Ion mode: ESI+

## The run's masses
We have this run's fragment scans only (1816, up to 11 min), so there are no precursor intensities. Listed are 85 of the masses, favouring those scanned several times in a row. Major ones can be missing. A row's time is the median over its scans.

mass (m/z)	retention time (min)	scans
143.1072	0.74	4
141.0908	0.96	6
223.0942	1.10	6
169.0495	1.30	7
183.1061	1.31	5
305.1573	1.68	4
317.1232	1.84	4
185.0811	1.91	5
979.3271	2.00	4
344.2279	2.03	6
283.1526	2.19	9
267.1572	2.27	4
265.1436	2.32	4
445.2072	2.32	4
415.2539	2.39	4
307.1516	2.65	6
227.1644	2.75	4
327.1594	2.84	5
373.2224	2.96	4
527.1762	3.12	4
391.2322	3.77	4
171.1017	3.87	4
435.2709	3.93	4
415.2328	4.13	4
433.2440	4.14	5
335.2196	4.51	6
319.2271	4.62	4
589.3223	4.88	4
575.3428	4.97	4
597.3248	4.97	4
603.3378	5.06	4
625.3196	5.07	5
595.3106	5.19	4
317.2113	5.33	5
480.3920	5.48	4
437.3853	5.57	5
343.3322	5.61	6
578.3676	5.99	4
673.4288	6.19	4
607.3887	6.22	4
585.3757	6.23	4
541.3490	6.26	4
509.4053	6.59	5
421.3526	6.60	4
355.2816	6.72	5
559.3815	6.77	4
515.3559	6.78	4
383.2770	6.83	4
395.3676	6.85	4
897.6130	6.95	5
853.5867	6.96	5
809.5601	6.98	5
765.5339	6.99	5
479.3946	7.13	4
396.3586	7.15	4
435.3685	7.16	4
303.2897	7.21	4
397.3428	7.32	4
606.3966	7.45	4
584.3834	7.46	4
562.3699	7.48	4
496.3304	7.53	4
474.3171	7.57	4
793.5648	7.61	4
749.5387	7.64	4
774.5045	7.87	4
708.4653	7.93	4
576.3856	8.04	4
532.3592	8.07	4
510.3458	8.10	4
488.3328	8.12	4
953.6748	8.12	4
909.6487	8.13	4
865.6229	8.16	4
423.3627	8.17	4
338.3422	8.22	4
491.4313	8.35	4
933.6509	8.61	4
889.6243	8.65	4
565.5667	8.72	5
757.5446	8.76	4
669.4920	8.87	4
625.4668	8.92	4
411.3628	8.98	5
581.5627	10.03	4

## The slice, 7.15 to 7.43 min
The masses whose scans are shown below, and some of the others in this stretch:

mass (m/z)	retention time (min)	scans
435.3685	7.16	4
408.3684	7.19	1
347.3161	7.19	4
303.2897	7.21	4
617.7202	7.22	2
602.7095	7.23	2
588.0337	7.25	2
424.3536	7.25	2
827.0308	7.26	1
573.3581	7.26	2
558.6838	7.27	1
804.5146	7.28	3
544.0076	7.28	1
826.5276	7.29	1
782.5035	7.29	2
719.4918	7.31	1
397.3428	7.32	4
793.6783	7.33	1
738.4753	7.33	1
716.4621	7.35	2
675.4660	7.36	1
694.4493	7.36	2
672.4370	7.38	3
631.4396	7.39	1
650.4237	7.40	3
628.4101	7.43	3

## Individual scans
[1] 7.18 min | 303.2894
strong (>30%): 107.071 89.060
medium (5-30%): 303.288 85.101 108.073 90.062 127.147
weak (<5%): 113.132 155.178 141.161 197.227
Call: Tentative composition C18H39O3+. This scan alone may not settle the call.
Peak assignments: m/z 85.101 C6H13+; m/z 107.071 C4H11O3+ loss of C14H28; m/z 127.147 C9H19+ loss of C9H20O3; m/z 303.288 C18H39O3+ (precursor)
Candidates for C18H38O3 [M+H]+, with the chance of each: 2-(2-tetradecoxyethoxy)ethanol, CCCCCCCCCCCCCCOCCOCCO 0.10; 2-methoxy-3-tetradecoxypropan-1-ol, CCCCCCCCCCCCCCOCC(CO)OC 0.06; 2-(2-tetradecan-4-yloxyethoxy)ethanol, CCCCCCCCCCC(CCC)OCCOCCO 0.05; 2-(2-tetradecan-7-yloxyethoxy)ethanol, CCCCCCCC(CCCCCC)OCCOCCO 0.03; 2-[2-(8-ethyldodecan-6-yloxy)ethoxy]ethanol, CCCCCC(CC(CC)CCCC)OCCOCCO 0.03; other 0.73

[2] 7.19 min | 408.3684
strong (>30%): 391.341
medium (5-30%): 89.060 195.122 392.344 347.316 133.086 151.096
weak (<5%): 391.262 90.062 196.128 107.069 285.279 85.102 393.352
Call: [M+NH4]+ of C22H46O5; a weak lead is 2-[2-[2-(2-tetradecoxyethoxy)ethoxy]ethoxy]ethanol, CCCCCCCCCCCCCCOCCOCCOCCOCCO or something close to it.
Peak assignments: m/z 151.096 C6H15O4+; m/z 195.122 C8H19O5+; m/z 347.316 C20H43O4+ loss of C2H7NO; m/z 391.341 C22H47O5+ loss of NH3

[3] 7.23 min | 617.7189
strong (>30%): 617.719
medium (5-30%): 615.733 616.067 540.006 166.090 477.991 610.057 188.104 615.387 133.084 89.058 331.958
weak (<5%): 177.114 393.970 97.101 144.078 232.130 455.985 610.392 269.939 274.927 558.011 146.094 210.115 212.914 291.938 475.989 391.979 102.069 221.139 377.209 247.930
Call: Reads as inorganic or metal-containing ion. This scan alone may not settle the call.

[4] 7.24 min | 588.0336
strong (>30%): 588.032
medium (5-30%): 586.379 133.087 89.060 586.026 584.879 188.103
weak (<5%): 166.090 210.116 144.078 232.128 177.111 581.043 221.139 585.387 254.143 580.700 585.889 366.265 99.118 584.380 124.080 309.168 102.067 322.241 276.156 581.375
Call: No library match. No formula scored well. Fragments with one fitting formula: 99.118 C7H15+, 89.060 C4H9O2+.

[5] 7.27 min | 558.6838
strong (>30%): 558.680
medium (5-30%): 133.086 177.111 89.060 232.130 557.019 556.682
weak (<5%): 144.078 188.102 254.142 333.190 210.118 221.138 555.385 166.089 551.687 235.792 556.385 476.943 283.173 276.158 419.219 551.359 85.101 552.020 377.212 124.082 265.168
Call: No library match. No formula scored well. Fragments with one fitting formula: 133.086 C6H13O3+, 89.060 C4H9O2+, 85.101 C6H13+.

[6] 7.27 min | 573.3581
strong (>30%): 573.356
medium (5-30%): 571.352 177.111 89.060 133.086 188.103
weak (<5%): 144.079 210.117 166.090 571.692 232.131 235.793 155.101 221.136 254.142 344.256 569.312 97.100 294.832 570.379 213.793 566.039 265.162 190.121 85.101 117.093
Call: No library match. No formula scored well. Fragments with one fitting formula: 133.086 C6H13O3+, 89.060 C4H9O2+, 85.101 C6H13+.

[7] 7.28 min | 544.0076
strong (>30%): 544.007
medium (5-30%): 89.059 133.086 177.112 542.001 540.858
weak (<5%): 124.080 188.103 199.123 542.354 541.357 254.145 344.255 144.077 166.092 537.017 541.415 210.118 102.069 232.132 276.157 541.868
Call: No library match. No formula scored well. Fragments with one fitting formula: 144.077 C5H10N3O2+, 89.059 C4H9O2+.

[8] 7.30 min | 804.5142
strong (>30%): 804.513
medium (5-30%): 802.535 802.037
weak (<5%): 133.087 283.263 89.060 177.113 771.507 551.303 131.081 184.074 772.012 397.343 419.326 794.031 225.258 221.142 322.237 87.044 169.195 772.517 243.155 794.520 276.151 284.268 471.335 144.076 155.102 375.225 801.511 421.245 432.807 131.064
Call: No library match. No formula scored well. Fragments with one fitting formula: 169.195 C12H25+, 133.087 C6H13O3+, 131.081 C5H11N2O2+, 89.060 C4H9O2+, 87.044 C4H7O2+.

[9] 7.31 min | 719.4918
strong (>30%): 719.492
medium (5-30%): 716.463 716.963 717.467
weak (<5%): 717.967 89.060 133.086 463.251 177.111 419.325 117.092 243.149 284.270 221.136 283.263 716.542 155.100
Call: Tentative composition C36H72NaO12+.

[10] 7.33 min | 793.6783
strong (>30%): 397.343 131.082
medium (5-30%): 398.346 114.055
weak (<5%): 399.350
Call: Tentative composition C46H89N4O6+. This ion alone may not settle the call.
Peak assignments: m/z 114.055 C5H8NO2+; m/z 131.082 C5H11N2O2+; m/z 397.343 C23H45N2O3+

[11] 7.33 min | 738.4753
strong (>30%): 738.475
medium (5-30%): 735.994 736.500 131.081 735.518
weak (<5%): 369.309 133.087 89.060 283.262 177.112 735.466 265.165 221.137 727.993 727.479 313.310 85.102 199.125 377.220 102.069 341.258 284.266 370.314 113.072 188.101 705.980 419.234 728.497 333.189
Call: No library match. No formula scored well. Fragments with one fitting formula: 133.087 C6H13O3+, 89.060 C4H9O2+, 85.102 C6H13+.

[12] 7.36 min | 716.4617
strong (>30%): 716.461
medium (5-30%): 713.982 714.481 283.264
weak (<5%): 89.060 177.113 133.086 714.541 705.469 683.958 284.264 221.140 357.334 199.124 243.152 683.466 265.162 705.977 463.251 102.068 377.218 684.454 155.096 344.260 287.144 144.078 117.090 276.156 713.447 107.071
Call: Tentative composition C34H70NO12S+. This scan alone may not settle the call.

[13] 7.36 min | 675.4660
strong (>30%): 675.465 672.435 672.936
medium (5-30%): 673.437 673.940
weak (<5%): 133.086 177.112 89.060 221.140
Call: Tentative composition C34H68NaO11+. Much of the strong signal is not assigned to this ion.

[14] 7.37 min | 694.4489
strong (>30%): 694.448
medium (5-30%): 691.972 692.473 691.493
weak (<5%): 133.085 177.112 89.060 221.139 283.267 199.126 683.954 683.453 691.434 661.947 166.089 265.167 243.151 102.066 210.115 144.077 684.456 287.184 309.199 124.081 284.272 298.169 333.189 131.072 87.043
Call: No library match. No formula scored well. Fragments with one fitting formula: 102.066 C3H8N3O+, 89.060 C4H9O2+.

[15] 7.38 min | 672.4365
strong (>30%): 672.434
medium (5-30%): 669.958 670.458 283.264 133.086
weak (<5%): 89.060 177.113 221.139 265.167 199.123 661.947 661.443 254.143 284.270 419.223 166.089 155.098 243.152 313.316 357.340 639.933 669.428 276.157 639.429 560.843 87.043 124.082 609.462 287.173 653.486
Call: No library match. No formula scored well. Fragments with one fitting formula: 133.086 C6H13O3+, 89.060 C4H9O2+.

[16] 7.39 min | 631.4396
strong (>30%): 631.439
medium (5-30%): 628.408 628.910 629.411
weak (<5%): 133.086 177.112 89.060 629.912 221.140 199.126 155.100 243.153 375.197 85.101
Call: Tentative composition C32H64NaO10+.

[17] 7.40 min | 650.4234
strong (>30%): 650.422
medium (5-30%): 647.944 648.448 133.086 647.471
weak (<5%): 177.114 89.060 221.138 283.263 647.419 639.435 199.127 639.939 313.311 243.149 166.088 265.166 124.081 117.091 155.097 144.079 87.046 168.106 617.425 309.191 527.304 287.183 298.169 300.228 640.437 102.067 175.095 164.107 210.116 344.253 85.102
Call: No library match. No formula scored well. Fragments with one fitting formula: 133.086 C6H13O3+, 89.060 C4H9O2+.

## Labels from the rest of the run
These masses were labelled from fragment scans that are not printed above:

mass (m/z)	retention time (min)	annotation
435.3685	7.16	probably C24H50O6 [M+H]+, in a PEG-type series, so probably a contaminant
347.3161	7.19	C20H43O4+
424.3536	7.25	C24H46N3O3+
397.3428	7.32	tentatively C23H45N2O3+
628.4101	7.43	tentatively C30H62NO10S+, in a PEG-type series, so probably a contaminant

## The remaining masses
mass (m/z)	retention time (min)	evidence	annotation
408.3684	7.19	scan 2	tentatively 2-[2-[2-(2-tetradecoxyethoxy)ethoxy]ethoxy]ethanol or an isomer, C22H46O5 [M+NH4]+, usually a lab contaminant
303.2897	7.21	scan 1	tentatively C18H39O3+
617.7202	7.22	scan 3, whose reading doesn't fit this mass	unlabelled
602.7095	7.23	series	likely a PEG-type polymer or detergent, one of a series 44.026 Da apart in neutral mass
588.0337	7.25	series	likely a PEG-type polymer or detergent, one of a series 44.026 Da apart in neutral mass
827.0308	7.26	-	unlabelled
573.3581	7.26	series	likely a PEG-type polymer or detergent, one of a series 44.026 Da apart in neutral mass
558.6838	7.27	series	likely a PEG-type polymer or detergent, one of a series 44.026 Da apart in neutral mass
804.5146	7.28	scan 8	unlabelled
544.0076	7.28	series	likely a PEG-type polymer or detergent, one of a series 44.026 Da apart in neutral mass
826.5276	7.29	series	likely a PEG-type polymer or detergent, one of a series 44.026 Da apart in neutral mass
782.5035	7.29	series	likely a PEG-type polymer or detergent, one of a series 44.026 Da apart in neutral mass
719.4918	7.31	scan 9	tentatively C36H72NaO12+
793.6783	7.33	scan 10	tentatively C46H89N4O6+
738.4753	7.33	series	likely a PEG-type polymer or detergent, one of a series 44.026 Da apart in neutral mass
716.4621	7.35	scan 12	tentatively C34H70NO12S+, in a PEG-type series, so probably a contaminant
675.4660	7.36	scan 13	tentatively C34H68NaO11+ (the spectrum may be mixed)
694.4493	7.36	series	likely a PEG-type polymer or detergent, one of a series 44.026 Da apart in neutral mass
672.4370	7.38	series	likely a PEG-type polymer or detergent, one of a series 44.026 Da apart in neutral mass
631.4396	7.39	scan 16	tentatively C32H64NaO10+
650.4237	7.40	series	likely a PEG-type polymer or detergent, one of a series 44.026 Da apart in neutral mass